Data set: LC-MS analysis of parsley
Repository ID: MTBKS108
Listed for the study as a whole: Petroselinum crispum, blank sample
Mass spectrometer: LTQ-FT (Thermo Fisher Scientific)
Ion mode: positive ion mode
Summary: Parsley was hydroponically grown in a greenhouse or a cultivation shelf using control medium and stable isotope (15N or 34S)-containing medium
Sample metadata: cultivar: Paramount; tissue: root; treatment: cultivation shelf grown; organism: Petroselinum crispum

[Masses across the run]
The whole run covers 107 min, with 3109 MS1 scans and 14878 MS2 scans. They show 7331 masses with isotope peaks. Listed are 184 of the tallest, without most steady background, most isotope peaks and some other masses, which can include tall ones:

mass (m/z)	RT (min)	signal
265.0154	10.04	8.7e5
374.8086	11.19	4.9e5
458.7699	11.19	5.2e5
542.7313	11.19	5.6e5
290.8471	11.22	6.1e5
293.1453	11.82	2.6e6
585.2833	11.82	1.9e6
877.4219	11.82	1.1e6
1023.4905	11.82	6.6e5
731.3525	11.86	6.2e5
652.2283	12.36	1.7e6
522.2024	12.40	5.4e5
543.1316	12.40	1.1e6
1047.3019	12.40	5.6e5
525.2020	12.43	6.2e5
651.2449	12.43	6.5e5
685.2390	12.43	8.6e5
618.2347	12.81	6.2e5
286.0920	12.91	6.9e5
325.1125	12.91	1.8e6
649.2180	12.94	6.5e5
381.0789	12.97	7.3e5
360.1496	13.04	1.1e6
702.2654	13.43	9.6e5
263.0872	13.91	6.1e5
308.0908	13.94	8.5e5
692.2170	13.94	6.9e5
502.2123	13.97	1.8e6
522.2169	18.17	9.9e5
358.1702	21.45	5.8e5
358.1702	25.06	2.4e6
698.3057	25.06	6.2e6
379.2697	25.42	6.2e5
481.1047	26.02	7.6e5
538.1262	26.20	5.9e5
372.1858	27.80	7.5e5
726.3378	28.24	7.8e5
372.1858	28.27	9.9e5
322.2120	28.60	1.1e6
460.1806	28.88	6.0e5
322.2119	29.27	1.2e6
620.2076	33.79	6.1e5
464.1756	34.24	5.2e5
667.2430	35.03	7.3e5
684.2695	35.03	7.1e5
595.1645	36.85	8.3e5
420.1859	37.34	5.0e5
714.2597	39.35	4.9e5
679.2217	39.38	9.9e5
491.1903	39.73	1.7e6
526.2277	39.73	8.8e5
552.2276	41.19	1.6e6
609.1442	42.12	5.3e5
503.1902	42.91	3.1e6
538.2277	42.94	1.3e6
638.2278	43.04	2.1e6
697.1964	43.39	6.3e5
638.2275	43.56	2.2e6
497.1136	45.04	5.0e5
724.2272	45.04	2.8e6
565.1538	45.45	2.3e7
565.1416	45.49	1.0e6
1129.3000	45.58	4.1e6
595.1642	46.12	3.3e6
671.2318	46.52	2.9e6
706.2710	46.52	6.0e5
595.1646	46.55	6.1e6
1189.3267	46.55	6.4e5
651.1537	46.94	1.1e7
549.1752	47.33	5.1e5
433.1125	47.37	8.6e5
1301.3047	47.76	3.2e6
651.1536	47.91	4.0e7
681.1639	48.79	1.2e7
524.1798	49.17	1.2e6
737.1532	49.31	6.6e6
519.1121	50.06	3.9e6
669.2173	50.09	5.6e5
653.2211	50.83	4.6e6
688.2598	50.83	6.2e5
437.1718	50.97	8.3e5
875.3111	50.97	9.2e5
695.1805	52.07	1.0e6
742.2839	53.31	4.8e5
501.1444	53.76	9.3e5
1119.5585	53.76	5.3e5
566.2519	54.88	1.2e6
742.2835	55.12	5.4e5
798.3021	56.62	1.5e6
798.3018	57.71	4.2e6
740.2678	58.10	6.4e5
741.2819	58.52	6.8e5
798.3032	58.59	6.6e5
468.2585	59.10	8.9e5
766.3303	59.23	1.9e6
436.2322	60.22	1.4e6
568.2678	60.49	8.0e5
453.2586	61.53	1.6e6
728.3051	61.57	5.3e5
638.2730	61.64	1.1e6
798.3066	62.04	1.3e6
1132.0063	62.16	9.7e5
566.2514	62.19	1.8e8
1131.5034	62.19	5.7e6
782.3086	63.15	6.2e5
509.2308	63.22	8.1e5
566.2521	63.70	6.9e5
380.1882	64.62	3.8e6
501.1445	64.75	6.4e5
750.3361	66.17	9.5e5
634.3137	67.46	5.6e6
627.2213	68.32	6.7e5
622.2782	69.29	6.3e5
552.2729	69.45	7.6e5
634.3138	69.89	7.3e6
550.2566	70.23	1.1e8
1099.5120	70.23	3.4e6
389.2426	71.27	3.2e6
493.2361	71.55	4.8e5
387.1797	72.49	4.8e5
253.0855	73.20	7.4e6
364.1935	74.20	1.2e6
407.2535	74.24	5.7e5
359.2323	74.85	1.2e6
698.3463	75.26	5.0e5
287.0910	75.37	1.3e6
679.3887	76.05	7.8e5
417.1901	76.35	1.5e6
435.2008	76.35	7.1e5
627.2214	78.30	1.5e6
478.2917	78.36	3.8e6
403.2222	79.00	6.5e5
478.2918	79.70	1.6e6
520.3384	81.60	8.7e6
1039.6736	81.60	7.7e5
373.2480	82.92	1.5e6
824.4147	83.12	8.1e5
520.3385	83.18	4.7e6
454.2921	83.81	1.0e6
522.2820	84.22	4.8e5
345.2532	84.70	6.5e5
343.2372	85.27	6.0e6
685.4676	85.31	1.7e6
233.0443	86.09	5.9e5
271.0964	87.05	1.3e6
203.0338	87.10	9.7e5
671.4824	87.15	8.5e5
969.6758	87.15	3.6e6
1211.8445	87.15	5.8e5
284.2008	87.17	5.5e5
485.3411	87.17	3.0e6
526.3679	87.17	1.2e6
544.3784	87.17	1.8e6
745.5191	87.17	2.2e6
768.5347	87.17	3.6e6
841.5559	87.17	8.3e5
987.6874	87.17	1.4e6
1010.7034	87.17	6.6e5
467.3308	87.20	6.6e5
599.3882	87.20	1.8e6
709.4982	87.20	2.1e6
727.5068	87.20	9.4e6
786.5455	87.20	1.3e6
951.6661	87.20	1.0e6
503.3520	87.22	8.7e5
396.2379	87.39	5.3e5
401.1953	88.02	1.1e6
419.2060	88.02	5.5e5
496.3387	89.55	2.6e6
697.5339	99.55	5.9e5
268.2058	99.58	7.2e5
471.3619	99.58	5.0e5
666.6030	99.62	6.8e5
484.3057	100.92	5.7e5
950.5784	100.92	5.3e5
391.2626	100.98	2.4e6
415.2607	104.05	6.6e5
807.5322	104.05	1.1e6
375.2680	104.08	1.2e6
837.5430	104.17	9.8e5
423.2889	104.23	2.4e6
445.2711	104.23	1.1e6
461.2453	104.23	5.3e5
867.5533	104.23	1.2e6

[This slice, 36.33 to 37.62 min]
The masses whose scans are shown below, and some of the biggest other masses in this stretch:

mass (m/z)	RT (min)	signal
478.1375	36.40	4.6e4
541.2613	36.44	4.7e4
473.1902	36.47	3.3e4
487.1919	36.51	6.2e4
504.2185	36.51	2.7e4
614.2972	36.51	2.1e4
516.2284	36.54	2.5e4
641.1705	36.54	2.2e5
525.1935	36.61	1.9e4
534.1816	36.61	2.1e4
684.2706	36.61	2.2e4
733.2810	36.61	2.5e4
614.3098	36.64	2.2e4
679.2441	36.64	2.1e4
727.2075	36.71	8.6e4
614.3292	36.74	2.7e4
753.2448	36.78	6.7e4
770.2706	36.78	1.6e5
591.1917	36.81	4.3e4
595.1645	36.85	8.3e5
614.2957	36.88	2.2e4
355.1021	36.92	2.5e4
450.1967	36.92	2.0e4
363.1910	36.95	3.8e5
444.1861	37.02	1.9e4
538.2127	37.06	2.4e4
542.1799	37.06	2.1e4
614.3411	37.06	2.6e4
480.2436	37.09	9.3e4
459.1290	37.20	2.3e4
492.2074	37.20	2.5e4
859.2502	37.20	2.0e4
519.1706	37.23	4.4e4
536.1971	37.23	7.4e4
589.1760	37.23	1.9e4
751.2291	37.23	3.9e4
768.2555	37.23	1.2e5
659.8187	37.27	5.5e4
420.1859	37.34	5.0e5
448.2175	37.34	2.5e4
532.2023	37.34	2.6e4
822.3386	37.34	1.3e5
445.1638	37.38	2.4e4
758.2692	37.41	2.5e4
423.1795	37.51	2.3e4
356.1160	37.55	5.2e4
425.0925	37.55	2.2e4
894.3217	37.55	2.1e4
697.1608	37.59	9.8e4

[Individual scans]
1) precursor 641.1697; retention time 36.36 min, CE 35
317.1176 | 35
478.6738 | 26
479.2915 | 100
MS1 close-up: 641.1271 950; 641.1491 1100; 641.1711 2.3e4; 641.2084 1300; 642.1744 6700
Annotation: Best ion formula, uncertain: C28H33O17+. This scan alone may not settle the call. Some main peaks are unassigned, so the spectrum may be mixed.

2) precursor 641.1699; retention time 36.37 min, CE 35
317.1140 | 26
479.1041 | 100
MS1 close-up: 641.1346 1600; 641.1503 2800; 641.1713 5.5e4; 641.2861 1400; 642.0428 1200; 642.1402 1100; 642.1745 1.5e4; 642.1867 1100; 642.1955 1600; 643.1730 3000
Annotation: Best ion formula, uncertain: C28H33O17+. This scan alone may not settle the call.
Annotated peaks: m/z 479.1041 C18H23O15+

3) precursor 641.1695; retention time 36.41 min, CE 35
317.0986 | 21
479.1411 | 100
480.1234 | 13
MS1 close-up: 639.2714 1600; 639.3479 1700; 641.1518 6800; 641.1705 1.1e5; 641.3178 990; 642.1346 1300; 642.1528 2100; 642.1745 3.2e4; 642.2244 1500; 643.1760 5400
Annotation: The ion is C28H33O17+. This scan alone may not settle the call.
Possible structures for C28H33O17 [M]+ (probability): Petunidin 3,5-O-diglucoside, COc1cc(-c2[o+]c3cc(O)cc(OC4OC(CO)C(O)C(O)C4O)c3cc2OC2OC(CO)C(O)C(O)C2O)cc(O)c1O (24%); COc1cc(-c2[o+]c3cc(OC4OC(CO)C(O)C(O)C4O)cc(O)c3cc2OC2OC(CO)C(O)C(O)C2O)cc(O)c1O (3%); none of these (73%)
Annotated peaks: m/z 479.1411 C19H27O14+

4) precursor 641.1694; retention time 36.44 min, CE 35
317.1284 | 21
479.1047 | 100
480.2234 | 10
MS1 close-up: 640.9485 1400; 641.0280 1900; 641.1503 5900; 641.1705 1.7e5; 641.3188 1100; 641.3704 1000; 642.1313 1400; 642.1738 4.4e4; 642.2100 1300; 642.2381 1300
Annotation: Best ion formula, uncertain: C28H33O17+. This scan alone may not settle the call.
Annotated peaks: m/z 479.1047 C18H23O15+

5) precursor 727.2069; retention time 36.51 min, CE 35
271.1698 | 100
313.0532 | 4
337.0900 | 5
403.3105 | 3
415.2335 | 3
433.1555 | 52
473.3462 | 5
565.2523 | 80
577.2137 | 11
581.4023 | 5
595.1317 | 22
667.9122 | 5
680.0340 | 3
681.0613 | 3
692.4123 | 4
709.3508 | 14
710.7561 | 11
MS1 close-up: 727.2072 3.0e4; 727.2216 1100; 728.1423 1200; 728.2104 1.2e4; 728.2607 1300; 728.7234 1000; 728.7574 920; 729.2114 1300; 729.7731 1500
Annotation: Best ion formula, uncertain: C32H39O19+.
Annotated peaks: m/z 271.1698 C18H23O2+; m/z 433.1555 C15H29O14+; m/z 595.1317 C26H27O16+

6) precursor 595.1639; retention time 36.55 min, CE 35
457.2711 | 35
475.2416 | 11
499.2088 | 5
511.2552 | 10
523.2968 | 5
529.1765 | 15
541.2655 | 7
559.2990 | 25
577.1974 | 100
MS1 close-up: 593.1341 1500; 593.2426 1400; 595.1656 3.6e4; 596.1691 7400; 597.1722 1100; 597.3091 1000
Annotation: Best ion formula, uncertain: C27H31O15+. This scan alone may not settle the call. Some main peaks are unassigned, so the spectrum may be mixed.

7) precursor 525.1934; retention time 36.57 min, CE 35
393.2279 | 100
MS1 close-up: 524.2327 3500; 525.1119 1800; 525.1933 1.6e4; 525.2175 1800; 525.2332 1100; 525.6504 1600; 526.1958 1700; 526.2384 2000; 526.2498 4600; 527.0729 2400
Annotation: Best ion formula, uncertain: C23H34NaO12+.

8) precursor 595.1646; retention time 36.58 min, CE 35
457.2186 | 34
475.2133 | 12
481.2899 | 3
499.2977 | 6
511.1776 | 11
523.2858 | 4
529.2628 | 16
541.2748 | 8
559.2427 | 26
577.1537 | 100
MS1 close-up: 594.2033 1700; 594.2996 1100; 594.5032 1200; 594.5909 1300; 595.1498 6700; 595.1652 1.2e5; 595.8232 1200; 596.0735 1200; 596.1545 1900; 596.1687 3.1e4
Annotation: Best ion formula, uncertain: C27H31O15+. This scan alone may not settle the call.
Possible structures for C27H31O15 [M]+ (probability): Cyanidin-3-O-rutinoside, CC1OC(OCC2OC(Oc3cc4c(O)cc(O)cc4[o+]c3-c3ccc(O)c(O)c3)C(O)C(O)C2O)C(O)C(O)C1O (15%); none of these (85%)
Annotated peaks: m/z 577.1537 C27H29O14+ loss of H2O

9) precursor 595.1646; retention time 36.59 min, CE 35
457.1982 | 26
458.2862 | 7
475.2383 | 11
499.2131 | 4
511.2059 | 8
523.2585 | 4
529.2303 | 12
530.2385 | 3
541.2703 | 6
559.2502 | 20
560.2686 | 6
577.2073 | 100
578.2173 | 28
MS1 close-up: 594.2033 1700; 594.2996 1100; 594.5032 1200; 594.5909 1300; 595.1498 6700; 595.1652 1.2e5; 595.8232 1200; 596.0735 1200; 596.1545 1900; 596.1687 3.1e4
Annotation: Best ion formula, uncertain: C27H31O15+. This scan alone may not settle the call. Some main peaks are unassigned, so the spectrum may be mixed.

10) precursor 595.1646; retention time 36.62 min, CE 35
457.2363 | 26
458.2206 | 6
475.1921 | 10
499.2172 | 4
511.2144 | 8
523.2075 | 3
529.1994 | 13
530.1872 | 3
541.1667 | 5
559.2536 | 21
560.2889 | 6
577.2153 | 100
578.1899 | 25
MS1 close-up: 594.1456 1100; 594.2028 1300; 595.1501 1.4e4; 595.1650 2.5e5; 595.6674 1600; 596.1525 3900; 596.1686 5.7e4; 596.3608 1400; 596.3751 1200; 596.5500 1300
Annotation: Best ion formula, uncertain: C27H31O15+. This scan alone may not settle the call. Some main peaks are unassigned, so the spectrum may be mixed.

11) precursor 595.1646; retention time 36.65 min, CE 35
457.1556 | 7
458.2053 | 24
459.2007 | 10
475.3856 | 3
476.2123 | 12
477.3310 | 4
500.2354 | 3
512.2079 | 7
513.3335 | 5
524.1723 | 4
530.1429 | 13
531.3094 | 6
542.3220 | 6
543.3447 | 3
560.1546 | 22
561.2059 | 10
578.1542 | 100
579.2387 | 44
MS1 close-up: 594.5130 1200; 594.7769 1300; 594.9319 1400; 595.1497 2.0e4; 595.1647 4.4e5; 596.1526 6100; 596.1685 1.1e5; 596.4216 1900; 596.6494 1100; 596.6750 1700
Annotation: Best ion formula, uncertain: C27H31O15+. Some main peaks are unassigned, so the spectrum may be mixed.

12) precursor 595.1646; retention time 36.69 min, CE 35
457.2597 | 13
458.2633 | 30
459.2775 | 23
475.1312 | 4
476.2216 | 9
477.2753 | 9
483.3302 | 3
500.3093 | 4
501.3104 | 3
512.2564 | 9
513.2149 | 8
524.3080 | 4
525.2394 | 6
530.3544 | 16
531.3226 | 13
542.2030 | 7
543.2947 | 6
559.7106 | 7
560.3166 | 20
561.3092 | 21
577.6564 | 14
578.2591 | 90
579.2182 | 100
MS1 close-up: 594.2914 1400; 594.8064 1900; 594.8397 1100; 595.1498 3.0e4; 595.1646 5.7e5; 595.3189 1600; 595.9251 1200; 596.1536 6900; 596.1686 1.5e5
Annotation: Best ion formula, uncertain: C27H31O15+. Some main peaks are unassigned, so the spectrum may be mixed.

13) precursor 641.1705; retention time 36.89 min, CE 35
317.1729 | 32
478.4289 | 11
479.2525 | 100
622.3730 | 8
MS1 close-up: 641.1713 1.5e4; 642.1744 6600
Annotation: Best ion formula, uncertain: C28H33O17+. This scan alone may not settle the call. Some main peaks are unassigned, so the spectrum may be mixed.

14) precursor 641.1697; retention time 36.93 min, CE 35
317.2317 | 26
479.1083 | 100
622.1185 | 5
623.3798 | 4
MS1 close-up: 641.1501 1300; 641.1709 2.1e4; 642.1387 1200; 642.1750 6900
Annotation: Best ion formula, uncertain: C28H33O17+. This scan alone may not settle the call. Some main peaks are unassigned, so the spectrum may be mixed.

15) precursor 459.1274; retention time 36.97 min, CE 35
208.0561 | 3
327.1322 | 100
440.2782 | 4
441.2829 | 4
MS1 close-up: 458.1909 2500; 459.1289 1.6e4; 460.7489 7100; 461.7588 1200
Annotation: Formula candidates: C17H24N4O9P+ 0.14; C23H28BrN2O3+ 0.09. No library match.

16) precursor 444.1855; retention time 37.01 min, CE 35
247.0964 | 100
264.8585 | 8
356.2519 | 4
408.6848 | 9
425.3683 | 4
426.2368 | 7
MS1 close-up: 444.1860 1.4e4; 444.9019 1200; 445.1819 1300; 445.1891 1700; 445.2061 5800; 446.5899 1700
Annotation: Formula candidates: C20H30NO10+ 0.19. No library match.

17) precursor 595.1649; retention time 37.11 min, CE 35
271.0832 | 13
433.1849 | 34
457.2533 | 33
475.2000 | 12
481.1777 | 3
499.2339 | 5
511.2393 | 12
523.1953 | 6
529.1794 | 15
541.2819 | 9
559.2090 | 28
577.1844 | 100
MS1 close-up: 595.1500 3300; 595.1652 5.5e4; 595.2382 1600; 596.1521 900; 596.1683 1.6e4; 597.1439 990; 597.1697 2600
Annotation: Best ion formula, uncertain: C27H31O15+. Some main peaks are unassigned, so the spectrum may be mixed.

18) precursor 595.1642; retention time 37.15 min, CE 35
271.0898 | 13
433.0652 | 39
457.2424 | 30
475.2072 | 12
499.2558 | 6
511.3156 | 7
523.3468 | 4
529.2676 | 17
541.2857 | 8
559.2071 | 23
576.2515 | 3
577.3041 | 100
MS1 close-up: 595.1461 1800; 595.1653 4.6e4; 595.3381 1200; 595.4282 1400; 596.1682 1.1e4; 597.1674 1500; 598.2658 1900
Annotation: Best ion formula, uncertain: C27H31O15+. This scan alone may not settle the call. Some main peaks are unassigned, so the spectrum may be mixed.

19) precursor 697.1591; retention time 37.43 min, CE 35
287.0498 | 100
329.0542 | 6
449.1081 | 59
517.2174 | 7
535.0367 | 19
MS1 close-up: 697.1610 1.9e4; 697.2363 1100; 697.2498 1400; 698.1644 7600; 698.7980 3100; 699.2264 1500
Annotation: Ion C30H33O19+, likely [M+H]+ of C30H32O19; structure open.
Possible structures (probability): Kaempferol 3-(6''-malonylglucoside)-7-glucoside, O=C(O)CC(=O)OCC1OC(Oc2c(-c3ccc(O)cc3)oc3cc(OC4OC(CO)C(O)C(O)C4O)cc(O)c3c2=O)C(O)C(O)C1O as [M+H]+ (12%); O=C(O)CC(=O)OCC1OC(Oc2c(-c3ccc(OC4OC(CO)C(O)C(O)C4O)cc3)oc3cc(O)cc(O)c3c2=O)C(O)C(O)C1O as [M+H]+ (in silico) (8%); Cyanidin 3-(6''-malonylglucoside)-5-glucoside, O=C(O)CC(=O)OCC1OC(Oc2cc3c(OC4OC(CO)C(O)C(O)C4O)cc(O)cc3[o+]c2-c2ccc(O)c(O)c2)C(O)C(O)C1O as [M]+ (3%); none of these (77%)
Annotated peaks: m/z 449.1081 C21H21O11+; m/z 535.0367 C22H15O16+

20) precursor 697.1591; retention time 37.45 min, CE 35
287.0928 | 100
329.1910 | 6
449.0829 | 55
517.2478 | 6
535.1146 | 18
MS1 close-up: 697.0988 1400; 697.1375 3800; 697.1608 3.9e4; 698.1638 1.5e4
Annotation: Ion C30H33O19+, likely [M+H]+ of C30H32O19; structure open. This scan alone may not settle the call.
Possible structures for C30H32O19 [M+H]+ (probability): Kaempferol 3-(6''-malonylglucoside)-7-glucoside, O=C(O)CC(=O)OCC1OC(Oc2c(-c3ccc(O)cc3)oc3cc(OC4OC(CO)C(O)C(O)C4O)cc(O)c3c2=O)C(O)C(O)C1O (10%); O=C(O)CC(=O)OCC1OC(Oc2c(-c3ccc(OC4OC(CO)C(O)C(O)C4O)cc3)oc3cc(O)cc(O)c3c2=O)C(O)C(O)C1O (in silico) (6%); none of these (84%)
Annotated peaks: m/z 287.0928 C16H15O5+; m/z 329.1910 C24H25O+

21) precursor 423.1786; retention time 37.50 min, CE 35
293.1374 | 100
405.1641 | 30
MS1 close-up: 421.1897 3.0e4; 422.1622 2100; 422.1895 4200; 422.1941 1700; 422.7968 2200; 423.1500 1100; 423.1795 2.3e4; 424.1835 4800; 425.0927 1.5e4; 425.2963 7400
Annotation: Formula candidates: C18H32O9P+ 0.51; C25H27O6+ 0.42. The first would be C18H31O9P as [M+H]+. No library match.

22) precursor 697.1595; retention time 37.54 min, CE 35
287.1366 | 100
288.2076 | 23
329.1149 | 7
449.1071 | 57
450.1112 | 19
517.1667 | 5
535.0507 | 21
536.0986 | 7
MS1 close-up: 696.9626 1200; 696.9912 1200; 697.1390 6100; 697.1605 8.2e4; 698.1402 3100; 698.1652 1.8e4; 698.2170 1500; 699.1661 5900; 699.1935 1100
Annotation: The ion is C30H33O19+. This scan alone may not settle the call. Some main peaks are unassigned, so the spectrum may be mixed.

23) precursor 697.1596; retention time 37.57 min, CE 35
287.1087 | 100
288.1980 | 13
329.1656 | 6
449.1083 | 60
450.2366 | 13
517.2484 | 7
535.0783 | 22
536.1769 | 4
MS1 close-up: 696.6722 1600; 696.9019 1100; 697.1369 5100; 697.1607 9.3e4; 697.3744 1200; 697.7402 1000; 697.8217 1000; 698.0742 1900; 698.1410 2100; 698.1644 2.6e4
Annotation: The ion is C30H33O19+. This scan alone may not settle the call.

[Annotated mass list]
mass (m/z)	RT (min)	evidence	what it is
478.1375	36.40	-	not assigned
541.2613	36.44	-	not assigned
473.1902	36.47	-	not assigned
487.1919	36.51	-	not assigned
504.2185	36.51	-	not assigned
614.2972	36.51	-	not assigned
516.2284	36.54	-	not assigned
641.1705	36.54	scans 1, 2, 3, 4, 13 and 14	tentatively C28H33O17+ (the spectrum may be mixed)
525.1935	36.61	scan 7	tentatively C23H34NaO12+
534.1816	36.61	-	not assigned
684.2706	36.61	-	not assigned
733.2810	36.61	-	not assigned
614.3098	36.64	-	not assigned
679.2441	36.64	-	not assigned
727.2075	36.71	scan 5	tentatively C32H39O19+
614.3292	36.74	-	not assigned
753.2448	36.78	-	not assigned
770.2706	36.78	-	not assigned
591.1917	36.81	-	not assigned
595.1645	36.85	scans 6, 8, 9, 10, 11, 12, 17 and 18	tentatively C27H31O15+ (the spectrum may be mixed)
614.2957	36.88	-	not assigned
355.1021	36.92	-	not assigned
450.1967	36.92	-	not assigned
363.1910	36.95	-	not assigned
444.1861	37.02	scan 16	not assigned
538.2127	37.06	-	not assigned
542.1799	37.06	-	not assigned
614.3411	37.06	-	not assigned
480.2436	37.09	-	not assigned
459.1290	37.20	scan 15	not assigned
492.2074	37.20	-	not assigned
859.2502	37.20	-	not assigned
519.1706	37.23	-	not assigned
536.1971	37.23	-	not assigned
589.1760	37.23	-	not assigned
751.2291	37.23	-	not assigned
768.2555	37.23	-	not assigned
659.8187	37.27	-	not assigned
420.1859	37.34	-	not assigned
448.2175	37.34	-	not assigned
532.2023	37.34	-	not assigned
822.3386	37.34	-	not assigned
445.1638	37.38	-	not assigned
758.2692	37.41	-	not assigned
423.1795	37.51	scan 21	not assigned
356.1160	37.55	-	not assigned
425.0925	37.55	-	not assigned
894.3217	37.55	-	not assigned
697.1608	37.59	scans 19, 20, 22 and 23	probably C30H32O19 [M+H]+